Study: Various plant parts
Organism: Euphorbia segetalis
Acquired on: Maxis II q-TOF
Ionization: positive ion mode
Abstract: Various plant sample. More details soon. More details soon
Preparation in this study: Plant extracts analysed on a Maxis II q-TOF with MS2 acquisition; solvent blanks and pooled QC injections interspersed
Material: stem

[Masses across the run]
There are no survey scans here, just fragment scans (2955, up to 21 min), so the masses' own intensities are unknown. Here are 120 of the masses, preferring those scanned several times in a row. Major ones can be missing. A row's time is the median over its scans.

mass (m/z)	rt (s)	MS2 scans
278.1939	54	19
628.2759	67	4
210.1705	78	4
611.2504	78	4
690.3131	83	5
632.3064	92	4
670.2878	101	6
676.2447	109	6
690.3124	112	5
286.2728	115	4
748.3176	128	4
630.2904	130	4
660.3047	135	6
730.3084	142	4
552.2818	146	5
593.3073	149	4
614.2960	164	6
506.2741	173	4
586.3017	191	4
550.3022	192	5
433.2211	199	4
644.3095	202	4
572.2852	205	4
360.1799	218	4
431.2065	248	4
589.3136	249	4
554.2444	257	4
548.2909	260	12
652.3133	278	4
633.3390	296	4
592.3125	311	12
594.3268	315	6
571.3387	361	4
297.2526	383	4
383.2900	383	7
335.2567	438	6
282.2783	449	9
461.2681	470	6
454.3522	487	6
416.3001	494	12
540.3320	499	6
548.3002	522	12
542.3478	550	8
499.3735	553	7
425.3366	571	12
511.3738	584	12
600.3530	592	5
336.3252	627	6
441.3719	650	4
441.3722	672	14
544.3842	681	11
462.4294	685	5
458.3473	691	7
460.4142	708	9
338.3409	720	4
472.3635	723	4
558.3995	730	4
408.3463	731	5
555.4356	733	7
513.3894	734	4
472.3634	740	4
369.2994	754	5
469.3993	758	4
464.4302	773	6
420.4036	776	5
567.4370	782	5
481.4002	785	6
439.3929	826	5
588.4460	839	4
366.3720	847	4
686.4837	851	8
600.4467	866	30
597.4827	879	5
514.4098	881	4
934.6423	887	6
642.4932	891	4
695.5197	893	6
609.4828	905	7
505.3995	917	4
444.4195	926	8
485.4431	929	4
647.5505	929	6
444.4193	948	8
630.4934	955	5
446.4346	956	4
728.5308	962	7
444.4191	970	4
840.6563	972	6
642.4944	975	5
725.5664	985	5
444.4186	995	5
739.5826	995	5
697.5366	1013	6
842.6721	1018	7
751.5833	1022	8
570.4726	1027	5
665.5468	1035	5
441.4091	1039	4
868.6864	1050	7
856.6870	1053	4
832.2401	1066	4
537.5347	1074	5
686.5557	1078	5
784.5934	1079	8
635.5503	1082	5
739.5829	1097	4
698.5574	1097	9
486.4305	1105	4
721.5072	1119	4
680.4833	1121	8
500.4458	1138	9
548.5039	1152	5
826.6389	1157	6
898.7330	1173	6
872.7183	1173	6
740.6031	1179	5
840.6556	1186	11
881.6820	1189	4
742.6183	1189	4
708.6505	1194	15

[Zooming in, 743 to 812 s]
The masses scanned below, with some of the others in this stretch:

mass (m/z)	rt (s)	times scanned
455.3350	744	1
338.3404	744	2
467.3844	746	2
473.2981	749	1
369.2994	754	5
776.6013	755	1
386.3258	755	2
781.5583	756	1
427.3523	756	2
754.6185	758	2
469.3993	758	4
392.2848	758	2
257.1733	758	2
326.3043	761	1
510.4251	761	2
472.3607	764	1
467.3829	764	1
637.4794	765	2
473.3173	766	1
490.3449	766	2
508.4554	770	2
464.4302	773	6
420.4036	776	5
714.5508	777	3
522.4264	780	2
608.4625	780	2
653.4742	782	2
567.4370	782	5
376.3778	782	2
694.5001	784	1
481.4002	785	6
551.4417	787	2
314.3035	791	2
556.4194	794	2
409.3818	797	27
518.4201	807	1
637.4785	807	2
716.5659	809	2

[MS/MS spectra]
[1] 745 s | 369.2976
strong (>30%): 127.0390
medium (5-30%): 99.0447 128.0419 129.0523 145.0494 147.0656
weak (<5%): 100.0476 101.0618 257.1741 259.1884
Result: Ion formula probably C22H41O4+. This scan alone may not settle the call.
Annotated peaks:
  99.0447 C5H7O2+
  127.0390 C6H7O3+
  145.0494 C6H9O4+
  147.0656 C6H11O4+
  257.1741 C14H25O4+

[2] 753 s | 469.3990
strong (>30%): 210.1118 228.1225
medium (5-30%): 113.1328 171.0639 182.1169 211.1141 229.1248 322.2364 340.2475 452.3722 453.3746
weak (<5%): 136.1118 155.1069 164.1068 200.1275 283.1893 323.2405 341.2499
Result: Ion C27H53N2O4+, likely [M+NH4]+ of C27H49NO4; structure open.
Annotated peaks:
  113.1328 C8H17+
  136.1118 C9H14N+
  171.0639 C8H11O4+
  182.1169 C10H16NO2+
  210.1118 C11H16NO3+
  228.1225 C11H18NO4+
  340.2475 C19H34NO4+
  452.3722 C27H50NO4+ (loss of NH3)

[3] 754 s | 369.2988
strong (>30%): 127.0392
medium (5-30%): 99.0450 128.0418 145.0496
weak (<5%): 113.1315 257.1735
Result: Ion C22H41O4+, likely [M+H]+ of C22H40O4; structure open. Likely class: Fatty Acyls.
Annotated peaks:
  99.0450 C5H7O2+
  127.0392 C6H7O3+
  145.0496 C6H9O4+

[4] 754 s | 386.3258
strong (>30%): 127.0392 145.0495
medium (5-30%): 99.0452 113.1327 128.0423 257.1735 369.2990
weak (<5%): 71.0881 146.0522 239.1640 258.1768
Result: Elutes with scan 3, and together they fit one molecule, C22H40O4, as [M+H]+ there and [M+NH4]+ here. So this ion is probably C22H44NO4+.
Annotated peaks:
  99.0452 C5H7O2+
  113.1327 C8H17+
  127.0392 C6H7O3+
  145.0495 C6H9O4+
  257.1735 C14H25O4+
  369.2990 C22H41O4+ (loss of NH3)

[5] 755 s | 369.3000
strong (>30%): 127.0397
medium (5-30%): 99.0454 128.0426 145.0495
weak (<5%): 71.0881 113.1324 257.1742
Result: Ion C22H41O4+, likely [M+H]+ of C22H40O4; structure open. Likely class: Fatty Acyls.
Annotated peaks:
  99.0454 C5H7O2+
  127.0397 C6H7O3+
  145.0495 C6H9O4+

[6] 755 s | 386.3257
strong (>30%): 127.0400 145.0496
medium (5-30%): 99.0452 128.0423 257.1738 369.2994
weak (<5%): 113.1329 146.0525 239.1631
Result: Comes out with scan 3, and the two masses fit one molecule, C22H40O4, as [M+H]+ there and [M+NH4]+ here. The ion is then C22H44NO4+.
Annotated peaks:
  99.0452 C5H7O2+
  127.0400 C6H7O3+
  145.0496 C6H9O4+
  257.1738 C14H25O4+
  369.2994 C22H41O4+ (loss of NH3)

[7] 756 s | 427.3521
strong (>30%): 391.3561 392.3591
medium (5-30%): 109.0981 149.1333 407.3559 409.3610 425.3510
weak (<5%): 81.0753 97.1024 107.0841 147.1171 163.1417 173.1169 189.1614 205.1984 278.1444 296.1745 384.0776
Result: Ion formula probably C29H47O2+. This scan alone may not settle the call.

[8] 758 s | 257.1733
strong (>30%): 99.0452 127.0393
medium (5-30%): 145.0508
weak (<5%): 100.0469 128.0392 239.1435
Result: Ion C14H25O4+, likely [M+H]+ of C14H24O4; structure open.
Annotated peaks:
  99.0452 C5H7O2+
  127.0393 C6H7O3+
  145.0508 C6H9O4+

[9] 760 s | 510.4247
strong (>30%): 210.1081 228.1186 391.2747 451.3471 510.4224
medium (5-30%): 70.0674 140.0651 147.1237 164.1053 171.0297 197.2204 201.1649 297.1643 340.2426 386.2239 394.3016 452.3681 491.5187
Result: Neutral losses: C3H9N to 451.3471. Small ions: 147.1237 C5H15N4O+.

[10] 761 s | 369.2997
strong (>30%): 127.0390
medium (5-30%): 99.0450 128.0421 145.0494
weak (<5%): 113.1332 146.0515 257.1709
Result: Ion C22H41O4+, likely [M+H]+ of C22H40O4; structure open.
Annotated peaks:
  99.0450 C5H7O2+
  127.0390 C6H7O3+
  145.0494 C6H9O4+

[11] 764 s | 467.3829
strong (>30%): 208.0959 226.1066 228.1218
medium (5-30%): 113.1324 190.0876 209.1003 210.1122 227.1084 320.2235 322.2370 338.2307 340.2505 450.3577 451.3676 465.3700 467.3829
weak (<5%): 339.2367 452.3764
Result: Precursor ion composition C27H51N2O4+; no structure assigned.
Annotated peaks:
  113.1324 C8H17+
  190.0876 C11H12NO2+
  208.0959 C11H14NO3+
  210.1122 C11H16NO3+
  226.1066 C11H16NO4+
  228.1218 C11H18NO4+
  322.2370 C19H32NO3+
  338.2307 C19H32NO4+
  340.2505 C19H34NO4+
  450.3577 C27H48NO4+ (loss of NH3)
  467.3829 C27H51N2O4+ precursor

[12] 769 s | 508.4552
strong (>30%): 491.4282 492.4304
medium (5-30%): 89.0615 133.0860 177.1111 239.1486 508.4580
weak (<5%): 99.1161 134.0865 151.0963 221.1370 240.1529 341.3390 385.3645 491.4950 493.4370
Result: The ion is C28H62NO6+.
Annotated peaks:
  239.1486 C10H23O6+
  491.4282 C28H59O6+ (loss of NH3)
  508.4580 C28H62NO6+ precursor

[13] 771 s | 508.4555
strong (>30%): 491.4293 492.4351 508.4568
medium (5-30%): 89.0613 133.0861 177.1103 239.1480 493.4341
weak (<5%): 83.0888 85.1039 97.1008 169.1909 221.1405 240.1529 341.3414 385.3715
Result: Ion C28H62NO6+, likely [M+NH4]+ of C28H58O6; structure open.
Annotated peaks:
  239.1480 C10H23O6+
  491.4293 C28H59O6+ (loss of NH3)
  508.4568 C28H62NO6+ precursor
Chance of each structure for C28H58O6 [M+NH4]+:
  2-[2-[2-[2-(2-octadecoxyethoxy)ethoxy]ethoxy]ethoxy]ethanol, CCCCCCCCCCCCCCCCCCOCCOCCOCCOCCOCCO, p=44%
  something else, p=56%

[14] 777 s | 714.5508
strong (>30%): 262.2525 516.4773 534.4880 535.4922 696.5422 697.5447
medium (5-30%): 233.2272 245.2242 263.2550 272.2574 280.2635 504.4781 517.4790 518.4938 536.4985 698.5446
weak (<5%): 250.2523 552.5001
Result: Ion C40H76NO9+, likely [M+H]+ of C40H75NO9; structure open. Likely class: Sphingolipids.
Annotated peaks:
  233.2272 C17H29+
  245.2242 C18H29+
  250.2523 C17H32N+
  262.2525 C18H32N+
  272.2574 C16H34NO2+
  280.2635 C18H34NO+
  504.4781 C33H62NO2+
  516.4773 C34H62NO2+
  518.4938 C34H64NO2+
  534.4880 C34H64NO3+
  696.5422 C40H74NO8+ (loss of H2O)

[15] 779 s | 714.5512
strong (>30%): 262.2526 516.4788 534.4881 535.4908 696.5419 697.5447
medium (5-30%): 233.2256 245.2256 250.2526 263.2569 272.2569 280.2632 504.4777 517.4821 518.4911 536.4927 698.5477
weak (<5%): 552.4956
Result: Ion C40H76NO9+, likely [M+H]+ of C40H75NO9; structure open.
Annotated peaks:
  233.2256 C17H29+
  245.2256 C18H29+
  250.2526 C17H32N+
  262.2526 C18H32N+
  272.2569 C16H34NO2+
  280.2632 C18H34NO+
  504.4777 C33H62NO2+
  516.4788 C34H62NO2+
  518.4911 C34H64NO2+
  534.4881 C34H64NO3+
  696.5419 C40H74NO8+ (loss of H2O)

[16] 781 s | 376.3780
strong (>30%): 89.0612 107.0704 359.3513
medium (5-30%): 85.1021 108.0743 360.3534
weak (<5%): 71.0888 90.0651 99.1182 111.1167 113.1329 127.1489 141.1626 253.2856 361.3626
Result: Ion C22H50NO3+, likely [M+NH4]+ of C22H46O3; structure open.
Annotated peaks:
  85.1021 C6H13+
  99.1182 C7H15+
  107.0704 C4H11O3+
  359.3513 C22H47O3+ (loss of NH3)
Chance of each structure for C22H46O3 [M+NH4]+:
  2-(2-octadecoxyethoxy)ethanol, CCCCCCCCCCCCCCCCCCOCCOCCO, p=43%
  2-[2-(16-methylheptadecoxy)ethoxy]ethanol, CC(C)CCCCCCCCCCCCCCCOCCOCCO, p=3%
  something else, p=54%

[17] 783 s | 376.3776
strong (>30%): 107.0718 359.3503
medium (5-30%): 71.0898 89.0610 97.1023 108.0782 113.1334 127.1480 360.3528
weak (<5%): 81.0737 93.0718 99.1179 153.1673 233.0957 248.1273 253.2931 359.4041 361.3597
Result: Ion C22H50NO3+, likely [M+NH4]+ of C22H46O3; structure open.
Annotated peaks:
  97.1023 C7H13+
  107.0718 C4H11O3+
  113.1334 C8H17+
  127.1480 C9H19+
  359.3503 C22H47O3+ (loss of NH3)
Chance of each structure for C22H46O3 [M+NH4]+:
  2-(2-octadecoxyethoxy)ethanol, CCCCCCCCCCCCCCCCCCOCCOCCO, p=43%
  2-[2-(16-methylheptadecoxy)ethoxy]ethanol, CC(C)CCCCCCCCCCCCCCCOCCOCCO, p=3%
  something else, p=54%

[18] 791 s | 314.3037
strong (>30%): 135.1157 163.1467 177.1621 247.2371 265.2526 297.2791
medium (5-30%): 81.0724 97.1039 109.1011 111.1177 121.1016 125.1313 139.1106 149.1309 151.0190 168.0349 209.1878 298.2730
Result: The ion is C19H40NO2+. Likely class: Fatty Acyls.
Annotated peaks:
  109.1011 C8H13+
  111.1177 C8H15+
  121.1016 C9H13+
  125.1313 C9H17+
  135.1157 C10H15+
  139.1106 C9H15O+
  149.1309 C11H17+
  163.1467 C12H19+
  265.2526 C18H33O+
  297.2791 C19H37O2+ (loss of NH3)
  298.2730 C18H36NO2+ (loss of CH4)

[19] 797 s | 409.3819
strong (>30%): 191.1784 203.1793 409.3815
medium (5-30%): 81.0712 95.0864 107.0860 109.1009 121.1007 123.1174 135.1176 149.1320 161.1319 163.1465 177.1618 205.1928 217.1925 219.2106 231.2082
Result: The ion is C30H49+.
Annotated peaks:
  81.0712 C6H9+
  95.0864 C7H11+
  107.0860 C8H11+
  109.1009 C8H13+
  121.1007 C9H13+
  123.1174 C9H15+
  135.1176 C10H15+
  149.1320 C11H17+
  161.1319 C12H17+
  163.1465 C12H19+
  177.1618 C13H21+
  191.1784 C14H23+
  203.1793 C15H23+
  205.1928 C15H25+
  217.1925 C16H25+
  219.2106 C16H27+
  231.2082 C17H27+
  409.3815 C30H49+ precursor

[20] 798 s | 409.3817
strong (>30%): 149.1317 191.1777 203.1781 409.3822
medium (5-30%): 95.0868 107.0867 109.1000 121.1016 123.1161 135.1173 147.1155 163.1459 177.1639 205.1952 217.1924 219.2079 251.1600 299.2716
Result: The ion is C30H49+.
Annotated peaks:
  95.0868 C7H11+
  107.0867 C8H11+
  109.1000 C8H13+
  121.1016 C9H13+
  123.1161 C9H15+
  135.1173 C10H15+
  147.1155 C11H15+
  149.1317 C11H17+
  163.1459 C12H19+
  177.1639 C13H21+
  191.1777 C14H23+
  203.1781 C15H23+
  205.1952 C15H25+
  217.1924 C16H25+
  219.2079 C16H27+
  299.2716 C22H35+
  409.3822 C30H49+ precursor

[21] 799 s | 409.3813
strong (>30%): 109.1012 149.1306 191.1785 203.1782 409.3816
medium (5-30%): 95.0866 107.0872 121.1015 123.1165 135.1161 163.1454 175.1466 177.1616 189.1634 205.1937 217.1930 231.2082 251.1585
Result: The ion is C30H49+.
Annotated peaks:
  95.0866 C7H11+
  107.0872 C8H11+
  109.1012 C8H13+
  121.1015 C9H13+
  123.1165 C9H15+
  135.1161 C10H15+
  149.1306 C11H17+
  175.1466 C13H19+
  177.1616 C13H21+
  189.1634 C14H21+
  191.1785 C14H23+
  203.1782 C15H23+
  205.1937 C15H25+
  217.1930 C16H25+
  231.2082 C17H27+
  409.3816 C30H49+ precursor

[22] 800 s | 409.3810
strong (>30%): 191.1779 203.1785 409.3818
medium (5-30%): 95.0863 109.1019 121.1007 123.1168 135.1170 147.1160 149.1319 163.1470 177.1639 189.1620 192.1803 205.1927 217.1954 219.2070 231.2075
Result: The ion is C30H49+.
Annotated peaks:
  95.0863 C7H11+
  109.1019 C8H13+
  121.1007 C9H13+
  123.1168 C9H15+
  135.1170 C10H15+
  147.1160 C11H15+
  149.1319 C11H17+
  163.1470 C12H19+
  177.1639 C13H21+
  189.1620 C14H21+
  191.1779 C14H23+
  203.1785 C15H23+
  205.1927 C15H25+
  217.1954 C16H25+
  409.3818 C30H49+ precursor

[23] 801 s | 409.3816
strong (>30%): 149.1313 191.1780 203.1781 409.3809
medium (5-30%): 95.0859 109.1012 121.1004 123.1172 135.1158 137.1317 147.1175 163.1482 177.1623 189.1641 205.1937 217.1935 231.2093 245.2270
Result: The ion is C30H49+.
Annotated peaks:
  95.0859 C7H11+
  109.1012 C8H13+
  121.1004 C9H13+
  123.1172 C9H15+
  135.1158 C10H15+
  137.1317 C10H17+
  147.1175 C11H15+
  149.1313 C11H17+
  163.1482 C12H19+
  177.1623 C13H21+
  189.1641 C14H21+
  191.1780 C14H23+
  203.1781 C15H23+
  205.1937 C15H25+
  217.1935 C16H25+
  231.2093 C17H27+
  245.2270 C18H29+
  409.3809 C30H49+ precursor

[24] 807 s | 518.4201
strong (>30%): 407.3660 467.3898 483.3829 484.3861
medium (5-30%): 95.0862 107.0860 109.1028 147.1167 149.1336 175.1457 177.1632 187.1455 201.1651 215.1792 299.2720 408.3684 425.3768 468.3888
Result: Ion C32H56NO4+, likely [M+NH4]+ of C32H52O4; structure open.
Annotated peaks:
  95.0862 C7H11+
  107.0860 C8H11+
  109.1028 C8H13+
  147.1167 C11H15+
  149.1336 C11H17+
  177.1632 C13H21+
  201.1651 C15H21+
  215.1792 C16H23+
  299.2720 C22H35+
  407.3660 C30H47+
  425.3768 C30H49O+ (loss of C2H7NO3)
  483.3829 C32H51O3+ (loss of H2O + NH3)

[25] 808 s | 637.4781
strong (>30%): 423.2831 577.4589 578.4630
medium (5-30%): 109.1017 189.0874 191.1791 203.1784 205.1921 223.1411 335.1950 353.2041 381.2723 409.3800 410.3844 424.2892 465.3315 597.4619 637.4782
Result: Neutral losses: C2H4O2 to 577.4589. Small ions: 109.1017 C8H13+.

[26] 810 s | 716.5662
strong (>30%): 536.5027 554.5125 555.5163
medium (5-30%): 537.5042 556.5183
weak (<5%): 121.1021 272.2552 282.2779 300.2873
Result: The ion is C40H78NO9+.
Annotated peaks:
  272.2552 C16H34NO2+
  536.5027 C34H66NO3+
  554.5125 C34H68NO4+

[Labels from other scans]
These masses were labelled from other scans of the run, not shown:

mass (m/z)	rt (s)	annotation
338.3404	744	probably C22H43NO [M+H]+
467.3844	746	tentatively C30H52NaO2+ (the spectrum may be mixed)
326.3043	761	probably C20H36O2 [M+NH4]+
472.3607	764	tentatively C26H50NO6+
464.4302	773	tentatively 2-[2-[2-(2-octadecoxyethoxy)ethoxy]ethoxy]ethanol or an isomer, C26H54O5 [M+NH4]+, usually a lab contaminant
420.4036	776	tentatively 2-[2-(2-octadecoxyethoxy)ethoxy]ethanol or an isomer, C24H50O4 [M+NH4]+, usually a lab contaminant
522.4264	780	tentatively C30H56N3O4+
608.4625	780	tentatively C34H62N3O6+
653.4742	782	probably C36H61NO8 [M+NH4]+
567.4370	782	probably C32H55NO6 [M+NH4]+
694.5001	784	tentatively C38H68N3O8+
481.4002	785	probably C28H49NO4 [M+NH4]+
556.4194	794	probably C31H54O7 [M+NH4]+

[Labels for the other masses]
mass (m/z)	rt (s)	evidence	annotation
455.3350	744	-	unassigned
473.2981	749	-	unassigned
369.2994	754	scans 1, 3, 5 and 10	probably C22H40O4 [M+H]+
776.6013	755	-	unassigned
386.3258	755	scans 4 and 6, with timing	probably [M+NH4]+ of the molecule that gives 369.2994 (C22H40O4)
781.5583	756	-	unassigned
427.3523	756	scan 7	tentatively C29H47O2+
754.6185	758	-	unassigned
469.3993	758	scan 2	probably C27H49NO4 [M+NH4]+
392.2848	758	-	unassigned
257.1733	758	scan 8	probably C14H24O4 [M+H]+
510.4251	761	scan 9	unassigned
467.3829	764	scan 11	C27H51N2O4+
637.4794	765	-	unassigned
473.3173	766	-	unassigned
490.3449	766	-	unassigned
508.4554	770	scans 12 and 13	probably C28H58O6 [M+NH4]+
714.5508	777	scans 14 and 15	probably C40H75NO9 [M+H]+
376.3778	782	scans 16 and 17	probably C22H46O3 [M+NH4]+
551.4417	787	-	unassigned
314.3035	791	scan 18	C19H40NO2+
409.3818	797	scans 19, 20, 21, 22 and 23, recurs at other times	C30H49+ (perhaps background, or a peak's tail)
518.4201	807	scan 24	probably C32H52O4 [M+NH4]+
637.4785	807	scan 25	unassigned
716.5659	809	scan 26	C40H78NO9+

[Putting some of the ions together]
- At 754 s, 2 masses probably come from one molecule, C22H40O4: 369.2994 [M+H]+ and 386.3258 [M+NH4]+.